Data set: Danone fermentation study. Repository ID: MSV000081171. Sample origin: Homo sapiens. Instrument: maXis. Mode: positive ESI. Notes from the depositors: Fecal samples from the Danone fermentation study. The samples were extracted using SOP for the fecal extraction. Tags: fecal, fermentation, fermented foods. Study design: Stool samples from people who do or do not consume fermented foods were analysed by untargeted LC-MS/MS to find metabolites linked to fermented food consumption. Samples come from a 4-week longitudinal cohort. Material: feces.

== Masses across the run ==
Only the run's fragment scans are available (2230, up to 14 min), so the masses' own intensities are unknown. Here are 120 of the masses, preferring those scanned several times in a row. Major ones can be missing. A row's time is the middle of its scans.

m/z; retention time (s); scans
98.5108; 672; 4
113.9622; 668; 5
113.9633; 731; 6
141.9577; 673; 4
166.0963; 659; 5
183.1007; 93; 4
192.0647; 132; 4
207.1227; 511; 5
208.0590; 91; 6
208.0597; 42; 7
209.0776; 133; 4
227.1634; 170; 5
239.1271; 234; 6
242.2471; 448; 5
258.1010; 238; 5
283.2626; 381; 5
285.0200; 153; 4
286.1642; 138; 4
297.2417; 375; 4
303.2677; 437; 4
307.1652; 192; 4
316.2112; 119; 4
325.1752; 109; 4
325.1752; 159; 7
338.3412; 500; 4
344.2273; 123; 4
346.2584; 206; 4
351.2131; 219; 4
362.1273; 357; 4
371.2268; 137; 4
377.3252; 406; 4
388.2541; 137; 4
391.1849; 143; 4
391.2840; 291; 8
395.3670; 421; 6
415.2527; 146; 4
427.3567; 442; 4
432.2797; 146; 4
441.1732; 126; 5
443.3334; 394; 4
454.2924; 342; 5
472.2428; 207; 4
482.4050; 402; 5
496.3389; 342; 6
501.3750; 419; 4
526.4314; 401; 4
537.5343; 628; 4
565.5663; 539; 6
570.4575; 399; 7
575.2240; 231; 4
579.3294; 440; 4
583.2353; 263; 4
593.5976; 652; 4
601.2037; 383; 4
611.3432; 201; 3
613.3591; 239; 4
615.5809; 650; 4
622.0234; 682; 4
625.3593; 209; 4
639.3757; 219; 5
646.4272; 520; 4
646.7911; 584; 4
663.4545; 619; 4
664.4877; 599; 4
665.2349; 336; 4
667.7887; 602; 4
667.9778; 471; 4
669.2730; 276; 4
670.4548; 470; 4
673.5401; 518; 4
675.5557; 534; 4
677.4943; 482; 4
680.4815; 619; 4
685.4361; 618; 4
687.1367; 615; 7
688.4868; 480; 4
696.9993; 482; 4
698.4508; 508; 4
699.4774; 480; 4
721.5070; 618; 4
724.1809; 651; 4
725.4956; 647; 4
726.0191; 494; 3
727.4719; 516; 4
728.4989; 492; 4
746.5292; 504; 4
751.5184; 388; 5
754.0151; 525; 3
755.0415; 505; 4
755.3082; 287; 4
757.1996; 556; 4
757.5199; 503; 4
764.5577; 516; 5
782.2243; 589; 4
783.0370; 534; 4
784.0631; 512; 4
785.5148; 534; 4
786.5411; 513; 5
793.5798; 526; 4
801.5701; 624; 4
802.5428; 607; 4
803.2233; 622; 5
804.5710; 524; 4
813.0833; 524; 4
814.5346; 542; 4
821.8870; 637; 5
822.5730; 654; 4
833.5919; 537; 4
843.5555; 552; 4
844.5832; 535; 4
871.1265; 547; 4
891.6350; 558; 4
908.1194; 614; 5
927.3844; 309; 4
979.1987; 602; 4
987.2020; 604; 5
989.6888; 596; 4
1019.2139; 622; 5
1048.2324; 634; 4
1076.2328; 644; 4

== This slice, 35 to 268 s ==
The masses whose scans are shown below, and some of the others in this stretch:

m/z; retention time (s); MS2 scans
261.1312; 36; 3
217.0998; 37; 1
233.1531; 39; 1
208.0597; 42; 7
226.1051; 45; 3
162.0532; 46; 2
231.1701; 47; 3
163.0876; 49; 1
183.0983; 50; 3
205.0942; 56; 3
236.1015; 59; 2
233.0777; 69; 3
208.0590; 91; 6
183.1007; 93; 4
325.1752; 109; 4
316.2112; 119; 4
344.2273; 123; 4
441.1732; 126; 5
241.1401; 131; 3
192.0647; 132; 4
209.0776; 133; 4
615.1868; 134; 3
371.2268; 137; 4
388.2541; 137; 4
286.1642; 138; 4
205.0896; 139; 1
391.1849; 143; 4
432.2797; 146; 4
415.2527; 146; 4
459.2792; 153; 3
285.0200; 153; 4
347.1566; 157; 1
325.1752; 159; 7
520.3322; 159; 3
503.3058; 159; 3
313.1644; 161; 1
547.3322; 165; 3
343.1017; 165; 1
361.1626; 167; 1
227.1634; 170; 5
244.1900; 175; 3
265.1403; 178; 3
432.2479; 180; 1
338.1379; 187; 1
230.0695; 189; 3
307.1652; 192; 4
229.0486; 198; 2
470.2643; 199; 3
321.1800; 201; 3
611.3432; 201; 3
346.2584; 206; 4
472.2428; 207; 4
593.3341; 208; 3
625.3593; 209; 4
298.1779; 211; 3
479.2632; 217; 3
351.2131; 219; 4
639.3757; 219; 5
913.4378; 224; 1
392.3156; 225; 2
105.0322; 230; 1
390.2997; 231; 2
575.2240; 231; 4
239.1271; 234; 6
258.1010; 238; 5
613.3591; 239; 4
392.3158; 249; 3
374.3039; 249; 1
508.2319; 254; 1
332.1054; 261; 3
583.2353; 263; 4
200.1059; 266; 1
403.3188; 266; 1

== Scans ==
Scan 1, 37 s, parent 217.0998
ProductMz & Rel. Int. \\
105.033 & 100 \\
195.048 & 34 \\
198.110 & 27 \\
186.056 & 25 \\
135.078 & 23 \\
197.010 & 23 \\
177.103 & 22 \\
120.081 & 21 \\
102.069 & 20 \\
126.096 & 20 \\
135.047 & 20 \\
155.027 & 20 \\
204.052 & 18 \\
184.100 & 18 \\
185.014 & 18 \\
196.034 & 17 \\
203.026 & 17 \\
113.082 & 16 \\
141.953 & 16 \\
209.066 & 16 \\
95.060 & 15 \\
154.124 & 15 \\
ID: Precursor loses CH5N to 186.056. By mass alone: 95.060 C5H7N2+.

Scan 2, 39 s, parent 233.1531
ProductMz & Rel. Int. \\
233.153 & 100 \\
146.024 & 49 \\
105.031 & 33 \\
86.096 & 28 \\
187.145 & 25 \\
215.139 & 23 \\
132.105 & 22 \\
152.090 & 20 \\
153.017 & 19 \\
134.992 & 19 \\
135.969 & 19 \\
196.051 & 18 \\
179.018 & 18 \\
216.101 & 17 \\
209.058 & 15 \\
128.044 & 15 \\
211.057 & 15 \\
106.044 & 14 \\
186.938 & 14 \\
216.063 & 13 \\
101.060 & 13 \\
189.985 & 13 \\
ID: By mass alone: 101.060 C5H9O2+, 86.096 C5H12N+. Commonly read as 86.096 (leucine or isoleucine immonium), though other structures fit.

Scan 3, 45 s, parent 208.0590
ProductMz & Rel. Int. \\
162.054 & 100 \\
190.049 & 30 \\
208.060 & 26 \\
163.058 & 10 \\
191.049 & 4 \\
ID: Ion C10H10NO4+, likely [M+H]+ of C10H9NO4; structure open.
Possible structures for C10H9NO4 [M+H]+ (probability): 2-(6-hydroxy-2-oxo-1,3-dihydroindol-3-yl)acetic acid, O=C(O)CC1C(=O)Nc2cc(O)ccc21, p=8%; 2-(7-hydroxy-2-oxo-1,3-dihydroindol-3-yl)acetic acid, O=C(O)CC1C(=O)Nc2c(O)cccc21, p=7%; 2-(5-hydroxy-2-oxo-1,3-dihydroindol-3-yl)acetic acid, O=C(O)CC1C(=O)Nc2ccc(O)cc21 (in silico), p=5%; not listed, p=80%

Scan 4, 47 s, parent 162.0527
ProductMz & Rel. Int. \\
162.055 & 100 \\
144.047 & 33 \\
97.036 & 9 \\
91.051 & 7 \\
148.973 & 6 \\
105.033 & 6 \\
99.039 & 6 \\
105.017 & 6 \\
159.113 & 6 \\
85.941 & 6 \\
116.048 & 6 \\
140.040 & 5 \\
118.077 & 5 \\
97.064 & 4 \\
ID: By mass alone: 116.048 C8H6N+, 105.017 C3H5O4+.

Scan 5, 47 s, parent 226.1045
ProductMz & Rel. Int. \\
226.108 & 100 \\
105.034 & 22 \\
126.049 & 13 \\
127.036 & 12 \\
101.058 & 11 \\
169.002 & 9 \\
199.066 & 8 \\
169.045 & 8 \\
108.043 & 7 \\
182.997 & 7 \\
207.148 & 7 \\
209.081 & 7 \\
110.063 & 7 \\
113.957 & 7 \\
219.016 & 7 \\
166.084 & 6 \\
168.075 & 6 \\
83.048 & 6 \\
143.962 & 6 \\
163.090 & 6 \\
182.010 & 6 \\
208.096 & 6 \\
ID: Precursor loses C2H4O2 to 166.084.

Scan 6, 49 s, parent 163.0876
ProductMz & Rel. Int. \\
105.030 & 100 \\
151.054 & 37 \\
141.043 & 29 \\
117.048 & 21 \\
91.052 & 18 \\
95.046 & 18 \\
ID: Tentative composition C9H11N2O+. This scan alone may not settle the call.

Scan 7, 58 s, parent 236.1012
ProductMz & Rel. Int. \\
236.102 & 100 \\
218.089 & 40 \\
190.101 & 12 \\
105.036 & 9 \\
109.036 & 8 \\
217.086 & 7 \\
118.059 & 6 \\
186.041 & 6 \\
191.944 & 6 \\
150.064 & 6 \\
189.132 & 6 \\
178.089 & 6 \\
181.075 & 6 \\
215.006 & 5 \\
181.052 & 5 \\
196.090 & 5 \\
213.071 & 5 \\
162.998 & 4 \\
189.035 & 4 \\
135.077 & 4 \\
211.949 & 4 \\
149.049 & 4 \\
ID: Precursor loses H2O to 218.089. Composition C11H14N3O3+; not identified further. This scan alone may not settle the call.

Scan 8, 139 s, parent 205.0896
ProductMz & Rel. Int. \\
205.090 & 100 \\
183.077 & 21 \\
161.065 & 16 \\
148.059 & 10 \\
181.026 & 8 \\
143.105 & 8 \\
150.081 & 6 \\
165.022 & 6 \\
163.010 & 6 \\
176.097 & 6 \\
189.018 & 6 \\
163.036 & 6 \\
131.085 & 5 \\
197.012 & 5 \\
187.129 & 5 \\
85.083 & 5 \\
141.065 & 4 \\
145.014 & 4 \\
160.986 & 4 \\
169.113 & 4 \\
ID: Precursor loses HCl to 169.113. By mass alone: 131.085 C10H11+.

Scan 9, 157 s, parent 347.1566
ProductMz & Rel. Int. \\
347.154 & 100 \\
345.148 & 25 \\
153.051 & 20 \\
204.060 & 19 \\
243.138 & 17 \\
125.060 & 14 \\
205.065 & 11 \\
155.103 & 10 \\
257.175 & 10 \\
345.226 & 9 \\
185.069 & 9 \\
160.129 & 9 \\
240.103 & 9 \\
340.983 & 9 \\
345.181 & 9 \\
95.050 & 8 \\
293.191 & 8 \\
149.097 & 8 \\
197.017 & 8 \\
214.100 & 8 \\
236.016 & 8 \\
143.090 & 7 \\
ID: Tentative composition C16H24N2NaO5+. Another ion of the same compound would help confirm this.

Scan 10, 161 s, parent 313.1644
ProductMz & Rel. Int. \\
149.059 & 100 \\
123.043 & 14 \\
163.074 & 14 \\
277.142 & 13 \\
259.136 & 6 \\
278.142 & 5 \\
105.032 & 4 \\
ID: Ion C16H25O6+, likely [M+H]+ of C16H24O6; structure open. Class: Fatty Acyls.
Possible structures for C16H24O6 [M+H]+ (probability): O=C(O)CCCCC(O)CC(O)CCc1ccc(O)c(O)c1 (in silico), p=15%; not listed, p=85%

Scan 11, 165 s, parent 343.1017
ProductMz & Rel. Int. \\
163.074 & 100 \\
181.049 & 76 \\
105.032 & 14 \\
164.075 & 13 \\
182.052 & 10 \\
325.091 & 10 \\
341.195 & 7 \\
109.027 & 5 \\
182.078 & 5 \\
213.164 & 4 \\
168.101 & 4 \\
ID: Composition C15H19O9+; not identified further.

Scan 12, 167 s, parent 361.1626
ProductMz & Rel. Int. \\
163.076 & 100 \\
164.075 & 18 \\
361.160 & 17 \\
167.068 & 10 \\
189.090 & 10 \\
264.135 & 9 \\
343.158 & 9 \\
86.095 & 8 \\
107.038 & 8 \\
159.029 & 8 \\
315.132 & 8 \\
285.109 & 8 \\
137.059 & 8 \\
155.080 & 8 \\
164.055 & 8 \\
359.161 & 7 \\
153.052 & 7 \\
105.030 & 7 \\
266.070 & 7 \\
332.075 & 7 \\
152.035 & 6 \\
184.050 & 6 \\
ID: Composition C20H25O6+; not identified further. This scan alone may not settle the call.

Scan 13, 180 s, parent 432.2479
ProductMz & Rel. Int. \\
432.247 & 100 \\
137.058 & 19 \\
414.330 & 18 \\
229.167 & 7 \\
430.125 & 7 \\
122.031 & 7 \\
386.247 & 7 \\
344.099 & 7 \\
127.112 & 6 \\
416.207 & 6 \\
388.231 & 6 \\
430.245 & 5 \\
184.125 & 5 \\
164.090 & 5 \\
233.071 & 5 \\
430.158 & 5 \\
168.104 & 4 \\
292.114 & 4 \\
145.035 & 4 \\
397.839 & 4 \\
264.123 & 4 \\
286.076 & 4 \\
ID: Precursor loses C8H13NO5 to 229.167. By mass alone: 127.112 C8H15O+.

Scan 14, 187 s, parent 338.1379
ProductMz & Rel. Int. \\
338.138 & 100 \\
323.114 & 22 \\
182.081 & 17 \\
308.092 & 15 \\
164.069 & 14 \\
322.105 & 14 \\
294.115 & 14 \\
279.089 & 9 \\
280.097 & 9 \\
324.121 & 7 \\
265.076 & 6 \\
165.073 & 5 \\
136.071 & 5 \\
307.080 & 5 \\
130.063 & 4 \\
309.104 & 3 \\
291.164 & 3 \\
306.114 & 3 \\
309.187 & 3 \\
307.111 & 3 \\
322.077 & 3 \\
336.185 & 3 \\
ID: Composition C20H20NO4+; not identified further.

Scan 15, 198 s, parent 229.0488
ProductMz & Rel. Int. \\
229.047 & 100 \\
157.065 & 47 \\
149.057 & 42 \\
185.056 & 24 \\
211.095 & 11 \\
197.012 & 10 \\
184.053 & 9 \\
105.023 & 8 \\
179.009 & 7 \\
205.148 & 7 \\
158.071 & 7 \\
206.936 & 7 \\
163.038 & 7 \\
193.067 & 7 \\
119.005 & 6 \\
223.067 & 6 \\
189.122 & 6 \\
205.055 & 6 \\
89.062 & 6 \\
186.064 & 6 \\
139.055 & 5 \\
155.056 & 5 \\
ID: Composition C13H9O4+; not identified further.

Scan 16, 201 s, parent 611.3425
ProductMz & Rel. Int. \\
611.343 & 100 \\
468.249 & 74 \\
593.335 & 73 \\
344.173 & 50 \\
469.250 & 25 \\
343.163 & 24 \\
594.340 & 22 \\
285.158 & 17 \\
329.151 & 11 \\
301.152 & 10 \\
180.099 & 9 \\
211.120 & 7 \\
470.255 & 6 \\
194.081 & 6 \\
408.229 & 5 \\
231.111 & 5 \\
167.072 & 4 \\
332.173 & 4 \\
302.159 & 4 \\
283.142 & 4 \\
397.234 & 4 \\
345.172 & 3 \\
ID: Ion C33H47N4O7+, likely [M+H]+ of C33H46N4O7; structure open. Class: Tetrapyrroles and derivatives.
Possible structures for C33H46N4O7 [M+H]+ (probability): CCC1C(C=C2NC(Cc3[nH]c(CC4NC(=O)C(C(C)O)=C4C)c(C)c3CCC(=O)O)=C(CCC(=O)O)C2C)NC(=O)C1C, p=6%; CC=C1C(O)NC(Cc2[nH]c(C=c3[nH]c(=C(O)C4NC(=O)C(C)C4CC)c(C)c3CCC(=O)O)c(CCC(=O)O)c2C)C1C, p=6%; not listed, p=88%

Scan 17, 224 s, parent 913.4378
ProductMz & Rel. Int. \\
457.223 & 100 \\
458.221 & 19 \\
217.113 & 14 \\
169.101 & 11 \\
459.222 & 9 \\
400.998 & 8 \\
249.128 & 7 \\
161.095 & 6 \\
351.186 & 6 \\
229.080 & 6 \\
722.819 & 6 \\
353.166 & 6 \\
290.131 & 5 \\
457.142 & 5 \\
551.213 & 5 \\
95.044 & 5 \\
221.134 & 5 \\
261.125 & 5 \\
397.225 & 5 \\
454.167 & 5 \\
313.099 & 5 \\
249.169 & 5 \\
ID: Composition C52H65O14+; not identified further. This scan alone may not settle the call.

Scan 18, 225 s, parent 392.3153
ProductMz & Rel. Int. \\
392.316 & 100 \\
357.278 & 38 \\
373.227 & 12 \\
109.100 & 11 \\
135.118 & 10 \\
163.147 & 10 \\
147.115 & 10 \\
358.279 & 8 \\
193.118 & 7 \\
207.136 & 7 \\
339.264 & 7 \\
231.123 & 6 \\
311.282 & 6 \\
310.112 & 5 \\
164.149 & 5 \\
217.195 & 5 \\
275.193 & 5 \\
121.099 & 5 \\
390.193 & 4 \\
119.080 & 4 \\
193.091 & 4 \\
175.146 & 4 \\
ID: Composition C24H42NO3+; not identified further. Class: Steroids and steroid derivatives.
Possible structures for C24H41NO3 [M+H]+ (probability): CC(CCC(=O)O)C1CCC2C3C(O)CC4CC(N)CCC4(C)C3CCC12C, p=13%; CC(CCC(=O)O)C1CCC2C3CCC4CC(N)(O)CCC4(C)C3CCC12C, p=7%; not listed, p=80%

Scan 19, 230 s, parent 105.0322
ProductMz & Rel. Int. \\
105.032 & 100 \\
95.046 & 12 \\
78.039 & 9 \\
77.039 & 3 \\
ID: Tentative composition C7H5O+.

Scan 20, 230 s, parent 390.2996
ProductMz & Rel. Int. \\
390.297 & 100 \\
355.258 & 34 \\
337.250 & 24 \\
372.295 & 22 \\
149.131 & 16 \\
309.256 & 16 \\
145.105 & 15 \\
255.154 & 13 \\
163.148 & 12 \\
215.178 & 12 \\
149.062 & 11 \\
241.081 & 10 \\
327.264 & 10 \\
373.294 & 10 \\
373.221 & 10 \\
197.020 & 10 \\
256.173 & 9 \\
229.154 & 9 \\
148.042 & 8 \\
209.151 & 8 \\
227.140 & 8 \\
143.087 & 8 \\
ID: Composition C24H40NO3+; not identified further.

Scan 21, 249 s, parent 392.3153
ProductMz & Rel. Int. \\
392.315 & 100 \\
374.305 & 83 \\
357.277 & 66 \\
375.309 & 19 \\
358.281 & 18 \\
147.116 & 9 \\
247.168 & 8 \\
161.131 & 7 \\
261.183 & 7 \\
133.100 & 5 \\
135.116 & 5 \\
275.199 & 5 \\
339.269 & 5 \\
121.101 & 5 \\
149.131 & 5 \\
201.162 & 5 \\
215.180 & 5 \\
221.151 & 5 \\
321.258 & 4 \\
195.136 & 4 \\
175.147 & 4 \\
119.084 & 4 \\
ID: Composition C24H42NO3+; not identified further. Class: Steroids and steroid derivatives.

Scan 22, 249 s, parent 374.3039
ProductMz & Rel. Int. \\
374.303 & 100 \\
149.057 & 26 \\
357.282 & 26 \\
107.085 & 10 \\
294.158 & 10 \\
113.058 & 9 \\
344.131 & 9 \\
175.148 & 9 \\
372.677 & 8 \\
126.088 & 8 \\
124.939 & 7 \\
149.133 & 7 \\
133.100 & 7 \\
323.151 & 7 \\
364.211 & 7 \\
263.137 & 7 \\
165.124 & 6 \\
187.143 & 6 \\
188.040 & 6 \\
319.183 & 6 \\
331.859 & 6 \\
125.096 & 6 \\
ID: Tentative composition C24H40NO2+.

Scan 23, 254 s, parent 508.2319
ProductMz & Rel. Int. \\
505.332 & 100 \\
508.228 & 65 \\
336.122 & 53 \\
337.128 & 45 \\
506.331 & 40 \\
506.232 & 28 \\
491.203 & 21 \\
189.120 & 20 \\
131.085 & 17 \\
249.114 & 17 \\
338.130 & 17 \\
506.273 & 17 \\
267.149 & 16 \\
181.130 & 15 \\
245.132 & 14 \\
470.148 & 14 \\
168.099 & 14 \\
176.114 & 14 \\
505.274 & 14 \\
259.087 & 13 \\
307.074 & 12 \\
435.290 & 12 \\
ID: Precursor loses NH3 to 491.203. By mass alone: 131.085 C10H11+.

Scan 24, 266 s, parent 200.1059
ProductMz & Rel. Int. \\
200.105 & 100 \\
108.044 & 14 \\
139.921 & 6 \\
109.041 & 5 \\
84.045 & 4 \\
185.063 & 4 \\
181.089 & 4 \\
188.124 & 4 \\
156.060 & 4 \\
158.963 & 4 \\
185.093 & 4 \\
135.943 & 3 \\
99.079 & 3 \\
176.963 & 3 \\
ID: Tentative composition C13H14NO+. This scan alone may not settle the call.

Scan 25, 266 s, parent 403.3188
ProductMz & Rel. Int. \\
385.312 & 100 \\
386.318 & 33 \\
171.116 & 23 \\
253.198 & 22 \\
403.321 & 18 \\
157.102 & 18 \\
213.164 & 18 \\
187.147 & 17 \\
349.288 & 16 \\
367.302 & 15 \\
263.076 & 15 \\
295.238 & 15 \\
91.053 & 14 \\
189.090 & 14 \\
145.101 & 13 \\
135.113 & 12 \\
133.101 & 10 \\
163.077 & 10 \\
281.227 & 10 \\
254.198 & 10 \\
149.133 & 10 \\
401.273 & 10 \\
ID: Composition C26H43O3+; not identified further.

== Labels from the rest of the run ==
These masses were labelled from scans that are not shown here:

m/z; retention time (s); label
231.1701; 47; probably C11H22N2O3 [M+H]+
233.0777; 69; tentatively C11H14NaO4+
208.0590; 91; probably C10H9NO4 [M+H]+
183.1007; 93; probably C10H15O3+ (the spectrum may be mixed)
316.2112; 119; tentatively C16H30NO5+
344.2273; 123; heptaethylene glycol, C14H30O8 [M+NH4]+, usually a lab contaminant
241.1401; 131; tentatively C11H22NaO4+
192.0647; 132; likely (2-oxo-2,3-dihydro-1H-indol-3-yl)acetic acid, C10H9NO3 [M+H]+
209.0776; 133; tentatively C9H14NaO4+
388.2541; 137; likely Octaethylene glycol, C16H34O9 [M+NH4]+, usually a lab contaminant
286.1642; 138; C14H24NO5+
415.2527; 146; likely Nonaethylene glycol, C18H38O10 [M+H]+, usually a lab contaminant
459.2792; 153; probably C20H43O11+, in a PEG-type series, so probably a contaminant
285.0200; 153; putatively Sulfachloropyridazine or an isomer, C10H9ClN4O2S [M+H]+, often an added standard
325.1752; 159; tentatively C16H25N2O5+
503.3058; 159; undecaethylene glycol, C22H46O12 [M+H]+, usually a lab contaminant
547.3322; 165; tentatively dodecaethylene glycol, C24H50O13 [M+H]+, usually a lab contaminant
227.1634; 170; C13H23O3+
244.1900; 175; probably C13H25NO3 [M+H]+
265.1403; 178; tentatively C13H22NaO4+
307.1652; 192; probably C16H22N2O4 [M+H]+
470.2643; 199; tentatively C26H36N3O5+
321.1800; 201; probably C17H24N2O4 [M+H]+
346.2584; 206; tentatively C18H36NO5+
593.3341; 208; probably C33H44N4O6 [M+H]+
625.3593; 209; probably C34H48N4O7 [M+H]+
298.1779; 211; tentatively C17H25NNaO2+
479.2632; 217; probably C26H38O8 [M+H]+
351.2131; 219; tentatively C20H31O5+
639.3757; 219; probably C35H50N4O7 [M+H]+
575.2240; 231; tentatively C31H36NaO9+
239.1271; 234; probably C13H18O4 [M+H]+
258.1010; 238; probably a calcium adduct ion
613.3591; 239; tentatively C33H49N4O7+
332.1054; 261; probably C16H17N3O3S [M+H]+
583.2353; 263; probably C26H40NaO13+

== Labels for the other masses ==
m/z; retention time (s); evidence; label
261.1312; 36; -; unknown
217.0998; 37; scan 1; unknown
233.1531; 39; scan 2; unknown
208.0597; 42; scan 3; probably C10H9NO4 [M+H]+
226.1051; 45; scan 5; unknown
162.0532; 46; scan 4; unknown
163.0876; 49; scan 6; tentatively C9H11N2O+
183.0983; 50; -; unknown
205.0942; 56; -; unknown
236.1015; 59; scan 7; probably C11H14N3O3+
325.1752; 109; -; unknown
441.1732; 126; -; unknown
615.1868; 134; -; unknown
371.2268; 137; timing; probably [M+H]+ of the molecule that gives 388.2541 (likely Octaethylene glycol), usually a lab contaminant
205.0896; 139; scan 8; unknown
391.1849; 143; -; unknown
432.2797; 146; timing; probably [M+NH4]+ of the molecule that gives 415.2527 (likely Nonaethylene glycol), usually a lab contaminant
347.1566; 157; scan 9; tentatively C16H24N2NaO5+
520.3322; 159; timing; probably [M+NH4]+ of the molecule that gives 503.3058 (undecaethylene glycol), usually a lab contaminant
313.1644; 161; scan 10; probably C16H24O6 [M+H]+
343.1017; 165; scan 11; C15H19O9+
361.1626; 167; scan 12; probably C20H25O6+
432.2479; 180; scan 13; unknown
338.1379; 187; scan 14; C20H20NO4+
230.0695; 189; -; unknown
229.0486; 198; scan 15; probably C13H9O4+
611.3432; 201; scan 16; probably C33H46N4O7 [M+H]+
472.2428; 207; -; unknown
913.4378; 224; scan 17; probably C52H65O14+
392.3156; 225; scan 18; C24H42NO3+
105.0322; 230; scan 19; tentatively C7H5O+
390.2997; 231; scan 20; probably C24H40NO3+
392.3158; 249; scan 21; C24H42NO3+
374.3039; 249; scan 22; tentatively C24H40NO2+
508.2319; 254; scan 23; unknown
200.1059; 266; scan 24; tentatively C13H14NO+
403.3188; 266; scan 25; probably C26H43O3+

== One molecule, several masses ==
- At 137 s, 2 masses probably come from one molecule, likely Octaethylene glycol (C16H34O9), usually a lab contaminant: 388.2541 [M+NH4]+ and 371.2268 [M+H]+.
- At 146 s, 2 masses probably come from one molecule, likely Nonaethylene glycol (C18H38O10), usually a lab contaminant: 415.2527 [M+H]+ and 432.2797 [M+NH4]+.
- At 159 s, 2 masses probably come from one molecule, undecaethylene glycol (C22H46O12), usually a lab contaminant: 503.3058 [M+H]+ and 520.3322 [M+NH4]+.